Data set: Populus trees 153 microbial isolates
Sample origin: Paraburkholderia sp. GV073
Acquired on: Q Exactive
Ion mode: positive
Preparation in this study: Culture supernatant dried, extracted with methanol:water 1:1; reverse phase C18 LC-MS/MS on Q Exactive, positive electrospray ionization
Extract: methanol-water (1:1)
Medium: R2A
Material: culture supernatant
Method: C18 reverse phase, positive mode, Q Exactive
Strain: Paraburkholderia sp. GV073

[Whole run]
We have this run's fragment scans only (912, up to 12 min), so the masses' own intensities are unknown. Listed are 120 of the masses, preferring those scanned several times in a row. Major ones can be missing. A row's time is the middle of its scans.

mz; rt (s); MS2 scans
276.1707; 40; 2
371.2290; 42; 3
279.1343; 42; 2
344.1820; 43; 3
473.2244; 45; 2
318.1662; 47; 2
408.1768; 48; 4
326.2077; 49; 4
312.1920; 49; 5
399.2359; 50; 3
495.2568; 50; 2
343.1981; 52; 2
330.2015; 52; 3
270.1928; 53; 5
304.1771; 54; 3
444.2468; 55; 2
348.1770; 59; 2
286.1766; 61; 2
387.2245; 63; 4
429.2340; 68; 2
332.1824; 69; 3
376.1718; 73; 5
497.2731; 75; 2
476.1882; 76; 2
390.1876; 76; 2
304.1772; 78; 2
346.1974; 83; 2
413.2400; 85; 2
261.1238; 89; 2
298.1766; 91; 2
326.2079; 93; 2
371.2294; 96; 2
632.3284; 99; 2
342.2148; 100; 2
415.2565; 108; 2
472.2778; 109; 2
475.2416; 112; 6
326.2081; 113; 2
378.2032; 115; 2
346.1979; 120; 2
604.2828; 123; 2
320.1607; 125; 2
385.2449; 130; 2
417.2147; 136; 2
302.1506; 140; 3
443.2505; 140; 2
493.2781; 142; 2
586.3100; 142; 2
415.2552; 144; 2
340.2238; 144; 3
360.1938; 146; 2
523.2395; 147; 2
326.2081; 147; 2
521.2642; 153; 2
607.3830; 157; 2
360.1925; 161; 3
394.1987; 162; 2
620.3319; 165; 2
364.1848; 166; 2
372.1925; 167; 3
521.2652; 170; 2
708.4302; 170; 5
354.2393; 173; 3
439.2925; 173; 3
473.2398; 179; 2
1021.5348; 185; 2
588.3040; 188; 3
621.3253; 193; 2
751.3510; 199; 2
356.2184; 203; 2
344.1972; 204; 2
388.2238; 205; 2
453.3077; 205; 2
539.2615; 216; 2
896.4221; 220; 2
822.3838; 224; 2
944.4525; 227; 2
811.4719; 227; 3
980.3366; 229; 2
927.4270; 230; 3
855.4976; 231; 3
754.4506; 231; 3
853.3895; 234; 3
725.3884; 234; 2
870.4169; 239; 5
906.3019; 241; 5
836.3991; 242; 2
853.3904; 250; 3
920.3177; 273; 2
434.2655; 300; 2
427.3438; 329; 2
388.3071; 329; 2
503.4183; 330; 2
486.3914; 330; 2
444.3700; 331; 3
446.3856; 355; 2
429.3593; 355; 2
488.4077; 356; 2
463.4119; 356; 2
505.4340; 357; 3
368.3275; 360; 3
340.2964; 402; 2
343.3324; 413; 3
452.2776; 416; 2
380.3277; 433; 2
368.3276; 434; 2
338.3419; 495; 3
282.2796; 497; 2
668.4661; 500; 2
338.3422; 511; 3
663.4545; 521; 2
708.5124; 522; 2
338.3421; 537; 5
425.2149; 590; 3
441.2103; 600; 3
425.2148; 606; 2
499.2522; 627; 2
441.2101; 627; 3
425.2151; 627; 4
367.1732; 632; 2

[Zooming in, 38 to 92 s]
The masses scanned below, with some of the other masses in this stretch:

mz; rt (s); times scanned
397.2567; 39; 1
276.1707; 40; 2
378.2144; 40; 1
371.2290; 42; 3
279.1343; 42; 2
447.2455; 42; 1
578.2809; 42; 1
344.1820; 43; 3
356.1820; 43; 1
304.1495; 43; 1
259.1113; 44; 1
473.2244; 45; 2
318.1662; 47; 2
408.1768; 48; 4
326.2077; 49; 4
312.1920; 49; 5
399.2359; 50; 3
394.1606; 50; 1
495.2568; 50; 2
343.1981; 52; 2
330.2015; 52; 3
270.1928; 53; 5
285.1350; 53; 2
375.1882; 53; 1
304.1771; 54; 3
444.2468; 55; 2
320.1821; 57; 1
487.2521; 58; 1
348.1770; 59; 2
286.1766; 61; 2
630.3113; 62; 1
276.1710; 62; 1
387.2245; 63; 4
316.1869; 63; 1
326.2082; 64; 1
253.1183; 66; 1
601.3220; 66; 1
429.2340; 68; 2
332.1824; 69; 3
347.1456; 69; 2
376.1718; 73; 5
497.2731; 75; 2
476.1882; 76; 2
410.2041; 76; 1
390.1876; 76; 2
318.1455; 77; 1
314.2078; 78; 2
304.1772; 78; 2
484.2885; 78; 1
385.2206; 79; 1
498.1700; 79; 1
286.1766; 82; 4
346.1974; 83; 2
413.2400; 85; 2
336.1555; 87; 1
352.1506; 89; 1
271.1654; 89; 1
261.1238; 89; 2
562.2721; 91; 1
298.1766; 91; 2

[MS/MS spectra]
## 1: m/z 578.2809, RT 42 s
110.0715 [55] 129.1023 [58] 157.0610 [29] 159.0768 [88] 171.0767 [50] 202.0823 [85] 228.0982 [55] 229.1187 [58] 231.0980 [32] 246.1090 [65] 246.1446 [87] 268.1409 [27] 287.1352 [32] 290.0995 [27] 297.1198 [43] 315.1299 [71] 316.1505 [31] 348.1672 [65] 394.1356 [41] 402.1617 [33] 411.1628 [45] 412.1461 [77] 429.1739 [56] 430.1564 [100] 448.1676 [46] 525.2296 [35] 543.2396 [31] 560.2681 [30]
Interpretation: Tentative formulas, best first: C27H40N5O9+, score 0.08. Fragments with one fitting formula: 171.0767 C7H11N2O3+, 159.0768 C6H11N2O3+, 157.0610 C6H9N2O3+, 110.0715 C5H8N3+. Often a marker: 110.0715 (histidine immonium); isomers are possible.

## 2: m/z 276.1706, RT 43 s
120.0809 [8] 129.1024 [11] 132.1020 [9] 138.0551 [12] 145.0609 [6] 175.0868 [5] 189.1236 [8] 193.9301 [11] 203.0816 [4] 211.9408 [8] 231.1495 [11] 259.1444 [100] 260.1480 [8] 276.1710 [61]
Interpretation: Tentative composition C15H22N3O2+. Estimated probability 0.61.
Possible structures for C15H21N3O2 [M+H]+ (probability): 3-(4-aminobutyl)-6-benzylpiperazine-2,5-dione, NCCCCC1NC(=O)C(Cc2ccccc2)NC1=O, p=28%; other, p=72%
Annotated peaks: 120.0809: C8H10N+; 132.1020: C6H14NO2+; 138.0551: C7H8NO2+; 175.0868: C10H11N2O+; 203.0816: C11H11N2O2+; 231.1495: C14H19N2O+; 259.1444: C15H19N2O2+; 276.1710: C15H22N3O2+ (precursor)

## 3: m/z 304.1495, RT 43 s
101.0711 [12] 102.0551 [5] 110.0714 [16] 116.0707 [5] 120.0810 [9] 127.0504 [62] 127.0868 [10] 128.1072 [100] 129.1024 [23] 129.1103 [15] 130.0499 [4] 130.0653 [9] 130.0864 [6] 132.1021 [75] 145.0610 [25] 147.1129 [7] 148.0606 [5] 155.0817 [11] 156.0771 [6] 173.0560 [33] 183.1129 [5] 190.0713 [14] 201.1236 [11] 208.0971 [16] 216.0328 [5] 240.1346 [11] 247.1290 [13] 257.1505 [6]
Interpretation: Likely formula C12H21N3O6 ([M+H]+, ion C12H22N3O6+). Estimated probability 0.72.
Annotated peaks: 101.0711: C4H9N2O+; 102.0551: C4H8NO2+; 110.0714: C5H8N3+; 116.0707: C5H10NO2+; 120.0810: C8H10N+; 127.0504: C5H7N2O2+; 127.0868: C6H11N2O+; 128.1072: C7H14NO+; 130.0499: C5H8NO3+; 130.0653: C9H8N+; 130.0864: C6H12NO2+; 132.1021: C6H14NO2+; 145.0610: C5H9N2O3+; 147.1129: C6H15N2O2+; 148.0606: C5H10NO4+; 155.0817: C7H11N2O2+; 156.0771: C6H10N3O2+; 173.0560: C6H9N2O4+; 183.1129: C9H15N2O2+; 190.0713: C7H12NO5+; 201.1236: C9H17N2O3+; 208.0971: C11H14NO3+; 240.1346: C11H18N3O3+; 247.1290: C10H19N2O5+

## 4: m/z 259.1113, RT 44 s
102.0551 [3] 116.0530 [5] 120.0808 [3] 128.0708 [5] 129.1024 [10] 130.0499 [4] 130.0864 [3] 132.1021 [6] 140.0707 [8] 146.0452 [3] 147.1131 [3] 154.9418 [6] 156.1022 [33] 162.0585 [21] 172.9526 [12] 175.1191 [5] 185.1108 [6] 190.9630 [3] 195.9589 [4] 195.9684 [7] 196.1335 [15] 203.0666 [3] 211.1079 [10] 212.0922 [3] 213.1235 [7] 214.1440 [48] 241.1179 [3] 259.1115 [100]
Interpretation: Precursor loses CH4S to 211.1079, C2H2O3 to 185.1108. Fragments with one fitting formula: 156.1022 C8H14NO2+, 147.1131 C6H15N2O2+, 140.0707 C7H10NO2+, 132.1021 C6H14NO2+, 130.0864 C6H12NO2+, 130.0499 C5H8NO3+, 128.0708 C6H10NO2+, 120.0808 C8H10N+, 102.0551 C4H8NO2+.

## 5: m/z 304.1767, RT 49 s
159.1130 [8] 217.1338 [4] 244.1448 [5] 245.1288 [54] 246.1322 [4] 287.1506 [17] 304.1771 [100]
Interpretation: [M+H]+ of C15H21N5O2; a weak lead is N=C(N)NCCCC1NC(=O)C(Cc2ccccc2)NC1=O or something close to it. Estimated probability 0.64.
Annotated peaks: 159.1130: C7H15N2O2+; 217.1338: C13H17N2O+; 244.1448: C14H18N3O+; 245.1288: C14H17N2O2+; 287.1506: C15H19N4O2+; 304.1771: C15H22N5O2+ (precursor)

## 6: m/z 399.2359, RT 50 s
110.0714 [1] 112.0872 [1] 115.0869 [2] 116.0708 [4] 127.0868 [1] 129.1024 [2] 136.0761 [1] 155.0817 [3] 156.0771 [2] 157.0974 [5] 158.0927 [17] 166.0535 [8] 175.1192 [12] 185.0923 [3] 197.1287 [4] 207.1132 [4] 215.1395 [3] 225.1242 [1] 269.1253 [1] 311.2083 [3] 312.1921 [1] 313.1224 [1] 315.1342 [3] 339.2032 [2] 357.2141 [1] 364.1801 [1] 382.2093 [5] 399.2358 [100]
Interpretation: Likely formula C17H30N6O5 ([M+H]+, ion C17H31N6O5+). This scan alone may not settle the call. Estimated probability 0.90.
Annotated peaks: 110.0714: C5H8N3+; 112.0872: C5H10N3+; 115.0869: C5H11N2O+; 116.0708: C5H10NO2+; 127.0868: C6H11N2O+; 136.0761: C8H10NO+; 155.0817: C7H11N2O2+; 156.0771: C6H10N3O2+; 157.0974: C7H13N2O2+; 158.0927: C6H12N3O2+; 166.0535: C11H6N2+•; 175.1192: C6H15N4O2+; 185.0923: C8H13N2O3+; 197.1287: C10H17N2O2+; 207.1132: C11H15N2O2+; 215.1395: C10H19N2O3+; 225.1242: C11H17N2O3+; 269.1253: C11H17N4O4+; 311.2083: C15H27N4O3+; 312.1921: C15H26N3O4+; 339.2032: C16H27N4O4+; 357.2141: C16H29N4O5+; 382.2093: C17H28N5O5+; 399.2358: C17H31N6O5+ (precursor)

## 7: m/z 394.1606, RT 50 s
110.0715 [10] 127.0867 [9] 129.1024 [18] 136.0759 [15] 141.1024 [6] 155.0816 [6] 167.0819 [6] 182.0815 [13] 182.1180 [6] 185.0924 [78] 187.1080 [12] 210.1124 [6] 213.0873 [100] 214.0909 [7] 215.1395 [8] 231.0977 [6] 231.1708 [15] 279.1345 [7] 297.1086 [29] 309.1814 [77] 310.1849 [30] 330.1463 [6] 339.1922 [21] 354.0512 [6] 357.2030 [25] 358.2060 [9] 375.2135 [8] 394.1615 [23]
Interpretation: [M+H]+ of C18H23N3O7; a weak lead is Pro-Asp-Tyr, O=C(O)CC(NC(=O)C1CCCN1)C(=O)NC(Cc1ccc(O)cc1)C(=O)O or something close to it. Estimated probability 0.51.
Possible structures for C18H23N3O7 [M+H]+ (probability): Pro-Asp-Tyr, O=C(O)CC(NC(=O)C1CCCN1)C(=O)NC(Cc1ccc(O)cc1)C(=O)O, p=17%; other, p=83%
Annotated peaks: 110.0715: C5H8N3+; 127.0867: C6H11N2O+; 136.0759: C8H10NO+; 141.1024: C7H13N2O+; 155.0816: C7H11N2O2+; 167.0819: C8H11N2O2+; 182.0815: C9H12NO3+; 182.1180: C10H16NO2+; 185.0924: C8H13N2O3+; 187.1080: C8H15N2O3+; 210.1124: C11H16NO3+; 213.0873: C9H13N2O4+; 215.1395: C10H19N2O3+; 231.0977: C9H15N2O5+; 279.1345: C14H19N2O4+; 297.1086: C13H17N2O6+; 330.1463: C17H20N3O4+; 394.1615: C18H24N3O7+ (precursor)

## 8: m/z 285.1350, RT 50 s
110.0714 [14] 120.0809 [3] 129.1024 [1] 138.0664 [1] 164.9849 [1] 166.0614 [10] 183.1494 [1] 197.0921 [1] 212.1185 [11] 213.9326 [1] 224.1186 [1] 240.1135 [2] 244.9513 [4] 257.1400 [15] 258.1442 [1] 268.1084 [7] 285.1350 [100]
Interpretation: [M+H]+ of C15H16N4O2; a weak lead is CYCLO(-HIS-PHE), O=C1NC(Cc2cnc[nH]2)C(=O)NC1Cc1ccccc1 or something close to it. Estimated probability 0.65.
Annotated peaks: 110.0714: C5H8N3+; 120.0809: C8H10N+; 138.0664: C6H8N3O+; 166.0614: C7H8N3O2+; 212.1185: C13H14N3+; 224.1186: C14H14N3+; 240.1135: C14H14N3O+; 257.1400: C14H17N4O+; 268.1084: C15H14N3O2+; 285.1350: C15H17N4O2+ (precursor)

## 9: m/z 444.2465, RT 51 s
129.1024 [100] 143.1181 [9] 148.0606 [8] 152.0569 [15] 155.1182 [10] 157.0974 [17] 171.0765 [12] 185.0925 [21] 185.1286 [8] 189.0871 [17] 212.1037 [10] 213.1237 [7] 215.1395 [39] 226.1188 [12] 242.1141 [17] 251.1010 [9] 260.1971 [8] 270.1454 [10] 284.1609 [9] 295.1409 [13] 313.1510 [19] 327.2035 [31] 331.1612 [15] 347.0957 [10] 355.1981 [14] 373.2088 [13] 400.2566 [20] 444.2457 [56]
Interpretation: Tentative composition C19H34N5O7+. Estimated probability 0.80.
Annotated peaks: 143.1181: C7H15N2O+; 148.0606: C5H10NO4+; 152.0569: C5H6N5O+; 155.1182: C8H15N2O+; 157.0974: C7H13N2O2+; 171.0765: C7H11N2O3+; 185.0925: C8H13N2O3+; 185.1286: C9H17N2O2+; 189.0871: C7H13N2O4+; 212.1037: C9H14N3O3+; 213.1237: C10H17N2O3+; 215.1395: C10H19N2O3+; 226.1188: C10H16N3O3+; 242.1141: C10H16N3O4+; 260.1971: C12H26N3O3+; 270.1454: C12H20N3O4+; 284.1609: C13H22N3O4+; 295.1409: C13H19N4O4+; 313.1510: C13H21N4O5+; 327.2035: C15H27N4O4+; 331.1612: C13H23N4O6+; 355.1981: C16H27N4O5+; 373.2088: C16H29N4O6+; 400.2566: C18H34N5O5+; 444.2457: C19H34N5O7+ (precursor)

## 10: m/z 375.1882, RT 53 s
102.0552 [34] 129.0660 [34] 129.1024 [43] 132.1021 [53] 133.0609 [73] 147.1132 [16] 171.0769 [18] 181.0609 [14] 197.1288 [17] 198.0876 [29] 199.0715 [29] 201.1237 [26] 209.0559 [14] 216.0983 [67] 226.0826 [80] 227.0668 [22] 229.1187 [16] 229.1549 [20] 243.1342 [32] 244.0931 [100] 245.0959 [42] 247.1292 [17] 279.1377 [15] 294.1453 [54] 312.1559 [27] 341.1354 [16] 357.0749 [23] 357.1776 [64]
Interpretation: [M+H]+ of C15H26N4O7; a weak lead is Glu-Asn-Ile, CCC(C)C(NC(=O)C(CC(N)=O)NC(=O)C(N)CCC(=O)O)C(=O)O or something close to it. Estimated probability 0.51.
Annotated peaks: 102.0552: C4H8NO2+; 129.0660: C5H9N2O2+; 132.1021: C6H14NO2+; 133.0609: C4H9N2O3+; 147.1132: C6H15N2O2+; 171.0769: C7H11N2O3+; 181.0609: C8H9N2O3+; 197.1288: C10H17N2O2+; 198.0876: C8H12N3O3+; 199.0715: C8H11N2O4+; 201.1237: C9H17N2O3+; 216.0983: C8H14N3O4+; 226.0826: C9H12N3O4+; 227.0668: C9H11N2O5+; 229.1187: C10H17N2O4+; 229.1549: C11H21N2O3+; 243.1342: C11H19N2O4+; 244.0931: C9H14N3O5+; 247.1292: C10H19N2O5+; 294.1453: C14H20N3O4+; 312.1559: C14H22N3O5+; 357.1776: C15H25N4O6+

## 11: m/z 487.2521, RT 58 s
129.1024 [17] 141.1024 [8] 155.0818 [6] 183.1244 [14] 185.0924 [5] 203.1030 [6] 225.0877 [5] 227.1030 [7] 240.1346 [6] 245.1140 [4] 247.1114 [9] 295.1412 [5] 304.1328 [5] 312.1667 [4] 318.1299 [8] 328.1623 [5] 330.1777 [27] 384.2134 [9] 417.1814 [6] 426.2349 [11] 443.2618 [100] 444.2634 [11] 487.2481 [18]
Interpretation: Precursor loses CO2 to 443.2618. Fragments with one fitting formula: 155.0818 C7H11N2O2+, 141.1024 C7H13N2O+.

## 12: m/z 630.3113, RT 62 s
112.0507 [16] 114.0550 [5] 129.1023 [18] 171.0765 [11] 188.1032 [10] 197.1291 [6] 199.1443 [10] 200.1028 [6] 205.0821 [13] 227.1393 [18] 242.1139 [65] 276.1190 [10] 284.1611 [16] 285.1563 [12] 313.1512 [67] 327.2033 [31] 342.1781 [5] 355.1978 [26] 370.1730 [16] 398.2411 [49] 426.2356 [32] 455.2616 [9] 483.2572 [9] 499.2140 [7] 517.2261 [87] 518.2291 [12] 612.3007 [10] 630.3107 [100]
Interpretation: Precursor loses H2O to 612.3007. Fragments with one fitting formula: 171.0765 C7H11N2O3+, 114.0550 C5H8NO2+, 112.0507 C4H6N3O+.

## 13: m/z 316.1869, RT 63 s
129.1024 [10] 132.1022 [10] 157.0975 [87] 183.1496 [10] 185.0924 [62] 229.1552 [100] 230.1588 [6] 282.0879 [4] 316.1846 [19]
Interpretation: Likely formula C14H25N3O5 ([M+H]+, ion C14H26N3O5+). Estimated probability 0.96.
Annotated peaks: 132.1022: C6H14NO2+; 157.0975: C7H13N2O2+; 183.1496: C10H19N2O+; 185.0924: C8H13N2O3+; 229.1552: C11H21N2O3+; 316.1846: C14H26N3O5+ (precursor)

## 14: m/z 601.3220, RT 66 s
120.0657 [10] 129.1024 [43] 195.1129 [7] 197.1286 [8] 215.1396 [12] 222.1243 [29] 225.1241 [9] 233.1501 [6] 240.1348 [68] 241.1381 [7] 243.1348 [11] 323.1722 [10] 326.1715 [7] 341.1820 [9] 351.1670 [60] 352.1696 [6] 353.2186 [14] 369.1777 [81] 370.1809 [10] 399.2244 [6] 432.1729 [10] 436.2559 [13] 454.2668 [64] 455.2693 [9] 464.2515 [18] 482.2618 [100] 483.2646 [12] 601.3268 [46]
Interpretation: Fragments with one fitting formula: 120.0657 C4H10NO3+.

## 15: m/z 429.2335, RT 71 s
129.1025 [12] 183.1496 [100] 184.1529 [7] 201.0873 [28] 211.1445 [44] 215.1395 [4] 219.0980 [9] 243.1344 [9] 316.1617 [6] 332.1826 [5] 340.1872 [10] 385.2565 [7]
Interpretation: Likely formula C19H32N4O7 ([M+H]+, ion C19H33N4O7+). Estimated probability 0.72.
Annotated peaks: 183.1496: C10H19N2O+; 201.0873: C8H13N2O4+; 211.1445: C11H19N2O2+; 215.1395: C10H19N2O3+; 219.0980: C8H15N2O5+; 243.1344: C11H19N2O4+; 332.1826: C14H26N3O6+; 340.1872: C16H26N3O5+

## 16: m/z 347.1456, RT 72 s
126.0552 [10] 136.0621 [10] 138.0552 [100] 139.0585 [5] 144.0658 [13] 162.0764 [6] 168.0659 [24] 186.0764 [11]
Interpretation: Tentatively (NAM)-A, CC(=O)NC1C(O)OC(CO)C(O)C1OC(C)C(=O)NC(C)C(=O)O (C14H24N2O9, [M+H-H2O]+). Estimated probability 0.50. Class: Organooxygen compounds.
Possible structures for C14H24N2O9 [M+H-H2O]+ (probability): (NAM)-A, CC(=O)NC1C(O)OC(CO)C(O)C1OC(C)C(=O)NC(C)C(=O)O, p=50%; other, p=50%
Annotated peaks: 126.0552: C6H8NO2+; 138.0552: C7H8NO2+; 144.0658: C6H10NO3+; 162.0764: C6H12NO4+; 168.0659: C8H10NO3+; 186.0764: C8H12NO4+

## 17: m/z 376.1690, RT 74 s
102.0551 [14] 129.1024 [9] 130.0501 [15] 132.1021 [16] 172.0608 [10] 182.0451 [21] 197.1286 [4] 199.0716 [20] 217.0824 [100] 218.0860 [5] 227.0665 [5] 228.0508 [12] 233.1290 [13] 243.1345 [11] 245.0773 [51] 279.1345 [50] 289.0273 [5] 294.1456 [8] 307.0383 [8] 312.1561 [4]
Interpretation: Fragments with one fitting formula: 172.0608 C7H10NO4+, 132.1021 C6H14NO2+, 130.0501 C5H8NO3+, 102.0551 C4H8NO2+.

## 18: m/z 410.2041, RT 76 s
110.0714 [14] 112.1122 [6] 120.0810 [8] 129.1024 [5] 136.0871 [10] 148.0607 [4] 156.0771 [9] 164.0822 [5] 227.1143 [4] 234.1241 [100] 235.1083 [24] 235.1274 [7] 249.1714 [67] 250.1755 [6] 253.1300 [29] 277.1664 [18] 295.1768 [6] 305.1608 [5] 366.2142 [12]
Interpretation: Tentative formulas, best first: C18H28N5O6+, score 0.12. Precursor loses CO2 to 366.2142. Fragments with one fitting formula: 156.0771 C6H10N3O2+, 136.0871 C7H10N3+, 120.0810 C8H10N+, 112.1122 C7H14N+, 110.0714 C5H8N3+.

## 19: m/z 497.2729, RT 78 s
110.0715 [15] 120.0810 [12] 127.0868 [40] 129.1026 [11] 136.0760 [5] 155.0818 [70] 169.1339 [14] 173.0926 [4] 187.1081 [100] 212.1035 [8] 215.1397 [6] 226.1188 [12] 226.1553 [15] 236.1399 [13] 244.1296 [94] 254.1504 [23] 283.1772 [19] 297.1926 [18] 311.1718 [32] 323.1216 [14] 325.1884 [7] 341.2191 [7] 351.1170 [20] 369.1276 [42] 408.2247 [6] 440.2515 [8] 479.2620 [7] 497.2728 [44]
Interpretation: [M+H]+ of C22H36N6O7; probably CC(NC(=O)C1CCCN1C(=O)CNC(=O)C(NC(=O)C1CCCN1C(=O)CN)C(C)C)C(=O)O or a near isomer. Estimated probability 0.72. Class: Polypeptides.
Annotated peaks: 110.0715: C5H8N3+; 120.0810: C8H10N+; 127.0868: C6H11N2O+; 136.0760: C8H10NO+; 155.0818: C7H11N2O2+; 169.1339: C9H17N2O+; 173.0926: C7H13N2O3+; 187.1081: C8H15N2O3+; 212.1035: C9H14N3O3+; 215.1397: C10H19N2O3+; 226.1188: C10H16N3O3+; 226.1553: C11H20N3O2+; 236.1399: C12H18N3O2+; 244.1296: C10H18N3O4+; 254.1504: C12H20N3O3+; 283.1772: C13H23N4O3+; 297.1926: C14H25N4O3+; 311.1718: C14H23N4O4+; 323.1216: C13H17N5O5+•; 341.2191: C16H29N4O4+; 351.1170: C14H17N5O6+•; 369.1276: C14H19N5O7+•; 408.2247: C19H30N5O5+; 440.2515: C20H34N5O6+; 479.2620: C22H35N6O6+; 497.2728: C22H37N6O7+ (precursor)

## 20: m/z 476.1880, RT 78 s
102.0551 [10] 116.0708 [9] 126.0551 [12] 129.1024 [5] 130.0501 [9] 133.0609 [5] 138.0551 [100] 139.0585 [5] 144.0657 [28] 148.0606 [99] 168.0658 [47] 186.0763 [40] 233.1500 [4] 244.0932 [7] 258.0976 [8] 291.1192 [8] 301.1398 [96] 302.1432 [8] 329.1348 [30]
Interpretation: C19H29N3O11, [M+H]+: (anNAM)-Ae or an isomer (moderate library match). CC(=O)NC1C2OCC(O2)C(O)C1OC(C)C(=O)NC(C)C(=O)NC(CCC(=O)O)C(=O)O.
Annotated peaks: 102.0551: C4H8NO2+; 116.0708: C5H10NO2+; 126.0551: C6H8NO2+; 130.0501: C5H8NO3+; 138.0551: C7H8NO2+; 144.0657: C6H10NO3+; 148.0606: C5H10NO4+; 168.0658: C8H10NO3+; 186.0763: C8H12NO4+; 258.0976: C11H16NO6+; 301.1398: C13H21N2O6+; 329.1348: C14H21N2O7+

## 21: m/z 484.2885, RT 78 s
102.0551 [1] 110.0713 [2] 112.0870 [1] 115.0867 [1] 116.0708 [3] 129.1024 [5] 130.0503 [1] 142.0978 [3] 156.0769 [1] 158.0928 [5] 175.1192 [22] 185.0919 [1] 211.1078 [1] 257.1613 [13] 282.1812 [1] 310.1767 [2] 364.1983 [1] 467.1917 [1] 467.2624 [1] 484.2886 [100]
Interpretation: Likely formula C21H37N7O6 ([M+H]+, ion C21H38N7O6+). Estimated probability 0.76.
Annotated peaks: 102.0551: C4H8NO2+; 110.0713: C5H8N3+; 112.0870: C5H10N3+; 115.0867: C5H11N2O+; 116.0708: C5H10NO2+; 130.0503: C5H8NO3+; 142.0978: C6H12N3O+; 156.0769: C6H10N3O2+; 158.0928: C6H12N3O2+; 175.1192: C6H15N4O2+; 185.0919: C8H13N2O3+; 211.1078: C10H15N2O3+; 257.1613: C11H21N4O3+; 282.1812: C14H24N3O3+; 310.1767: C15H24N3O4+; 364.1983: C17H26N5O4+; 467.2624: C21H35N6O6+; 484.2886: C21H38N7O6+ (precursor)

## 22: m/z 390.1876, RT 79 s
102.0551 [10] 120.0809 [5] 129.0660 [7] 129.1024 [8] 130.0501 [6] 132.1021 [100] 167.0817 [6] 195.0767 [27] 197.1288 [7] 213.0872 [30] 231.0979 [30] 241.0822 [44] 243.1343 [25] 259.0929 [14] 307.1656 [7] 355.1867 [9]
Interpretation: [M+H]+ of C16H27N3O8; a weak lead is Glu-Ile-Glu, CCC(C)C(NC(=O)C(N)CCC(=O)O)C(=O)NC(CCC(=O)O)C(=O)O or something close to it. Estimated probability 0.51.
Annotated peaks: 102.0551: C4H8NO2+; 120.0809: C8H10N+; 129.0660: C5H9N2O2+; 130.0501: C5H8NO3+; 132.1021: C6H14NO2+; 167.0817: C8H11N2O2+; 195.0767: C9H11N2O3+; 197.1288: C10H17N2O2+; 213.0872: C9H13N2O4+; 231.0979: C9H15N2O5+; 241.0822: C10H13N2O5+; 243.1343: C11H19N2O4+; 259.0929: C10H15N2O6+

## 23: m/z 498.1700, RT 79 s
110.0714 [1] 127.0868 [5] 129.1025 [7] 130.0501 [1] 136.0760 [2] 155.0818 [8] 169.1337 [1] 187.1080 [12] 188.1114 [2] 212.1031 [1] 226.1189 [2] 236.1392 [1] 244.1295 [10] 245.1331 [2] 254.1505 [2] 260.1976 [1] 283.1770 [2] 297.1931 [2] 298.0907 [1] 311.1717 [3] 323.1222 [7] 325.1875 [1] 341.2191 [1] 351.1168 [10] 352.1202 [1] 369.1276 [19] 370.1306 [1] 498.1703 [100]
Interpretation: Comes out with scan 20, and the two masses fit one molecule, C19H29N3O11, as [M+H]+ there and [M+Na]+ here. [M+Na]+ of C19H29N3O11; a weak lead is (anNAM)-Ae, CC(=O)NC1C2OCC(O2)C(O)C1OC(C)C(=O)NC(C)C(=O)NC(CCC(=O)O)C(=O)O or something close to it. Estimated probability 0.54. Class: Carboxylic acids and derivatives. Another ion of the same compound would help confirm this.
Annotated peaks: 110.0714: C5H8N3+; 127.0868: C6H11N2O+; 130.0501: C5H8NO3+; 136.0760: C8H10NO+; 155.0818: C7H11N2O2+; 169.1337: C9H17N2O+; 187.1080: C8H15N2O3+; 212.1031: C9H14N3O3+; 226.1189: C10H16N3O3+; 236.1392: C12H18N3O2+; 244.1295: C10H18N3O4+; 254.1505: C12H20N3O3+; 260.1976: C12H26N3O3+; 283.1770: C15H25NO4+•; 298.0907: C11H17NNaO7+; 323.1222: C13H20N2NaO6+; 351.1168: C14H20N2NaO7+; 369.1276: C14H22N2NaO8+; 498.1703: C19H29N3NaO11+ (precursor)

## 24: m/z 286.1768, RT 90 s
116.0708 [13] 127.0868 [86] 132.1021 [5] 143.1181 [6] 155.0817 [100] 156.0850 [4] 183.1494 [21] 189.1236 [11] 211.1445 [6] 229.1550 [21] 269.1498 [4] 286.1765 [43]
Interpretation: Likely formula C13H23N3O4 ([M+H]+, ion C13H24N3O4+). Estimated probability 0.97.
Possible structures for C13H23N3O4 [M+H]+ (probability): Gly-Pro-Ile, CCC(C)C(NC(=O)C1CCCN1C(=O)CN)C(=O)O, p=20%; Gly-Pro-Leu, CC(C)CC(NC(=O)C1CCCN1C(=O)CN)C(=O)O, p=17%; other, p=63%
Annotated peaks: 116.0708: C5H10NO2+; 127.0868: C6H11N2O+; 132.1021: C6H14NO2+; 143.1181: C7H15N2O+; 155.0817: C7H11N2O2+; 183.1494: C10H19N2O+; 189.1236: C8H17N2O3+; 211.1445: C11H19N2O2+; 229.1550: C11H21N2O3+; 269.1498: C13H21N2O4+; 286.1765: C13H24N3O4+ (precursor)

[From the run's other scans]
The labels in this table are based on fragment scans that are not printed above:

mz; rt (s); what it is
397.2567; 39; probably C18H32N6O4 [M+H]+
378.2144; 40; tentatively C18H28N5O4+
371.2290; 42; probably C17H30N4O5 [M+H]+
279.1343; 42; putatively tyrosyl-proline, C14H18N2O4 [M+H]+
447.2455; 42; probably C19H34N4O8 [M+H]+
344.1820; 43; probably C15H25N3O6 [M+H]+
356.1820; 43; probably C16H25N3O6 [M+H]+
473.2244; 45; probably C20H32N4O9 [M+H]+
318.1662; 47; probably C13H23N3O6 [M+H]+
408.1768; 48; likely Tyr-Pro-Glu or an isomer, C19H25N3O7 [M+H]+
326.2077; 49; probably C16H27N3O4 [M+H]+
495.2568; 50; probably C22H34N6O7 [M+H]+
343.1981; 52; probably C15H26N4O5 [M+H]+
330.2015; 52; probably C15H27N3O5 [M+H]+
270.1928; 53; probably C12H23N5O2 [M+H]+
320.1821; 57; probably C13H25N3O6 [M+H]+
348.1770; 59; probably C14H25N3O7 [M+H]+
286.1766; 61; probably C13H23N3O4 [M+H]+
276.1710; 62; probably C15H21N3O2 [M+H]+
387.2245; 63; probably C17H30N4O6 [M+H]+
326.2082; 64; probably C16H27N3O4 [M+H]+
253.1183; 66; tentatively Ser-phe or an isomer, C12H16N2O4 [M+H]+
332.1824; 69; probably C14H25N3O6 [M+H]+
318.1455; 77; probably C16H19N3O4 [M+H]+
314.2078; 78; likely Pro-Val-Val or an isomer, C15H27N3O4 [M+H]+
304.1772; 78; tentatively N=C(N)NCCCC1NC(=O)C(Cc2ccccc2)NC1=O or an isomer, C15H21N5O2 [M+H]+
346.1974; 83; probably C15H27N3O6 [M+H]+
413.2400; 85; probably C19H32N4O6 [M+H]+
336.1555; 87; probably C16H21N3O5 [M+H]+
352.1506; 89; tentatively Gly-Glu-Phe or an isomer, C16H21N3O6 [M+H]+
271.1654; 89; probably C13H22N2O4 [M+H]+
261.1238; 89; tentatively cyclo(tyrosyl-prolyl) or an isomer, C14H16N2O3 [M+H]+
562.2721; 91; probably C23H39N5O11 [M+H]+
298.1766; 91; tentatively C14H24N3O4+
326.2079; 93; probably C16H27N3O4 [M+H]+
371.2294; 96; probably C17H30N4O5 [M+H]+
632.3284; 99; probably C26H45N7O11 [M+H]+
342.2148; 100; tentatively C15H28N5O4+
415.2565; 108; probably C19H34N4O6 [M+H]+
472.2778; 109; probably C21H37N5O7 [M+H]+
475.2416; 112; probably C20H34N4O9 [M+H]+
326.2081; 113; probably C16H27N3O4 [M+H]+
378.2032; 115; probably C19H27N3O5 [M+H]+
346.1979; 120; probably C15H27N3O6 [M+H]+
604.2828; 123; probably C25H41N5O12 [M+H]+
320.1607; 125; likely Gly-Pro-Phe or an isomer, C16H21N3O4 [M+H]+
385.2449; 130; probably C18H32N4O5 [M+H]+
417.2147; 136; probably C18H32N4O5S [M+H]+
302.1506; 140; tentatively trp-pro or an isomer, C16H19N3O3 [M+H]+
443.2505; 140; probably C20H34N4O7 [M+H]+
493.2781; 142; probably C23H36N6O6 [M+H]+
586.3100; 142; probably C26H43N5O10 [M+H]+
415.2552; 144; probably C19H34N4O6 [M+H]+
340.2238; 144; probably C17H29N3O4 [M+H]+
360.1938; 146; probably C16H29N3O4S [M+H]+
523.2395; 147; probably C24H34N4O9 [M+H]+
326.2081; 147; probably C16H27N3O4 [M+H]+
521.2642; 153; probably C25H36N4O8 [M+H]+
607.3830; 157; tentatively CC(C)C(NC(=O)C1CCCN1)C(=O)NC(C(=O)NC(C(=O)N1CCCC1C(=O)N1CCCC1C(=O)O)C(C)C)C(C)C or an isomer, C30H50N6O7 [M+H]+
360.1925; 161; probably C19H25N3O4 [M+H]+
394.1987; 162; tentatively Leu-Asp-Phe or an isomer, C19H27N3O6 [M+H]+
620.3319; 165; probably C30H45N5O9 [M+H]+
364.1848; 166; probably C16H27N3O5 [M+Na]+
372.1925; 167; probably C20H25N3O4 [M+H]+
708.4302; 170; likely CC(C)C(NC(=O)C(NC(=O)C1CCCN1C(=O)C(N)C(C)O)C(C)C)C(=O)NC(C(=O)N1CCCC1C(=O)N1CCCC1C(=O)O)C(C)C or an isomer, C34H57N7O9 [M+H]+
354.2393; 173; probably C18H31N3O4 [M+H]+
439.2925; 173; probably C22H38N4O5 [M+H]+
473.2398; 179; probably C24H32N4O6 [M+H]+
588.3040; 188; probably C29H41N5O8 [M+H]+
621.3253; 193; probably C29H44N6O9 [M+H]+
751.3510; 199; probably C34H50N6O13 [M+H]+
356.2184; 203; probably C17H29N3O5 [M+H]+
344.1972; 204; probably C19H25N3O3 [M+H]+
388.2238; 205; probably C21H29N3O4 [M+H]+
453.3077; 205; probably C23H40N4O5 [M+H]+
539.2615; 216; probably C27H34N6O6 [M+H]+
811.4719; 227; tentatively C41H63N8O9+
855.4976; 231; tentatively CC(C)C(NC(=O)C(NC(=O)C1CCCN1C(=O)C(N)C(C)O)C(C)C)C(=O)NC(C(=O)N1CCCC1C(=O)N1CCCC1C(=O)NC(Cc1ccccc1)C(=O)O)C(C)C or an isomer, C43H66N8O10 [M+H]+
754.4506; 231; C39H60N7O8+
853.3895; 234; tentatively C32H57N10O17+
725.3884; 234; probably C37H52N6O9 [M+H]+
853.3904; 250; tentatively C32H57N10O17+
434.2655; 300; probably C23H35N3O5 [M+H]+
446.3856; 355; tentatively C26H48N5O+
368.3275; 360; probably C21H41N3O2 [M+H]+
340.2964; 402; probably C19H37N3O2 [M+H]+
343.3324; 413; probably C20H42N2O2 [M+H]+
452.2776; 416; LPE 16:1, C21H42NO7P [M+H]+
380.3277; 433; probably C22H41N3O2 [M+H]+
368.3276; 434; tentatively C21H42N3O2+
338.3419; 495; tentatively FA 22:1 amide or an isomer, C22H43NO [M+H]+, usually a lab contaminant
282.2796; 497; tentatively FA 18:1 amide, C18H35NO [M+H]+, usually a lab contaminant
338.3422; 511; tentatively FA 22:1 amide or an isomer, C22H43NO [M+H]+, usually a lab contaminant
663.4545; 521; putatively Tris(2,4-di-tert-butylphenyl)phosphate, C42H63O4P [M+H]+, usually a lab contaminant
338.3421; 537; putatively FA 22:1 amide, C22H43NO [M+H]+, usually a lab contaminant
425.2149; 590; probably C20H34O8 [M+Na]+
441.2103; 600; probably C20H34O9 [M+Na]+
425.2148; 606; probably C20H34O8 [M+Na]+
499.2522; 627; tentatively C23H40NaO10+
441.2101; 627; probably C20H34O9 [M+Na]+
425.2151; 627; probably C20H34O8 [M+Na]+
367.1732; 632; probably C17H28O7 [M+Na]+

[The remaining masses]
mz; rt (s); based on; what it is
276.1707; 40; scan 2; tentatively C15H22N3O2+
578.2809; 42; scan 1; not assigned
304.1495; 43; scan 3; probably C12H21N3O6 [M+H]+
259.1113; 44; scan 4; not assigned
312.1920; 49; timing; probably [M+H-H2O]+ of the molecule that gives 330.2015 (C15H27N3O5)
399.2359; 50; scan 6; probably C17H30N6O5 [M+H]+
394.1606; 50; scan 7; tentatively Pro-Asp-Tyr or an isomer, C18H23N3O7 [M+H]+
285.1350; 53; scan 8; tentatively CYCLO(-HIS-PHE) or an isomer, C15H16N4O2 [M+H]+
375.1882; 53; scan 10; tentatively Glu-Asn-Ile or an isomer, C15H26N4O7 [M+H]+
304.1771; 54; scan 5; tentatively N=C(N)NCCCC1NC(=O)C(Cc2ccccc2)NC1=O or an isomer, C15H21N5O2 [M+H]+
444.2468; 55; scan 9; tentatively C19H34N5O7+
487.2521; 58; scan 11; not assigned
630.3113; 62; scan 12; not assigned
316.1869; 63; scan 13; probably C14H25N3O5 [M+H]+
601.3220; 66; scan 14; not assigned
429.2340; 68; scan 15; probably C19H32N4O7 [M+H]+
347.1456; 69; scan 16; tentatively (NAM)-A, C14H24N2O9 [M+H-H2O]+
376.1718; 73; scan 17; not assigned
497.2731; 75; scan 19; likely CC(NC(=O)C1CCCN1C(=O)CNC(=O)C(NC(=O)C1CCCN1C(=O)CN)C(C)C)C(=O)O or an isomer, C22H36N6O7 [M+H]+
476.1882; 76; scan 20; tentatively (anNAM)-Ae or an isomer, C19H29N3O11 [M+H]+
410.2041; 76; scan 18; not assigned
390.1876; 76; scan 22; tentatively Glu-Ile-Glu or an isomer, C16H27N3O8 [M+H]+
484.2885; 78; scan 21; probably C21H37N7O6 [M+H]+
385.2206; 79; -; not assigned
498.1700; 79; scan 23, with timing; probably [M+Na]+ of the molecule that gives 476.1882 (tentatively (anNAM)-Ae or an isomer)
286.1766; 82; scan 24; probably C13H23N3O4 [M+H]+
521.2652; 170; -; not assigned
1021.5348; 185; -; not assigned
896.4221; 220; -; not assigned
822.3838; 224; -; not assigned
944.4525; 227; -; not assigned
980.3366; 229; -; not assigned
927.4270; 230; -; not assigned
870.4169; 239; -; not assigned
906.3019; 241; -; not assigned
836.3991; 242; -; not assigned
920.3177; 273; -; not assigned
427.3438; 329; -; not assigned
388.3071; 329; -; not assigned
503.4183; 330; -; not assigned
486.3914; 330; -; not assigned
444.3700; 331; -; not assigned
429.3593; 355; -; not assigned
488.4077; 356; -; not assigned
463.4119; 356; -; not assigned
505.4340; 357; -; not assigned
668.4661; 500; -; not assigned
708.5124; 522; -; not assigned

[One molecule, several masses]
- At 52 s, 2 masses probably come from one molecule, C15H27N3O5: 330.2015 [M+H]+ and 312.1920 [M+H-H2O]+.
- At 76 s, 2 masses probably come from one molecule, tentatively (anNAM)-Ae or an isomer (C19H29N3O11): 476.1882 [M+H]+ and 498.1700 [M+Na]+.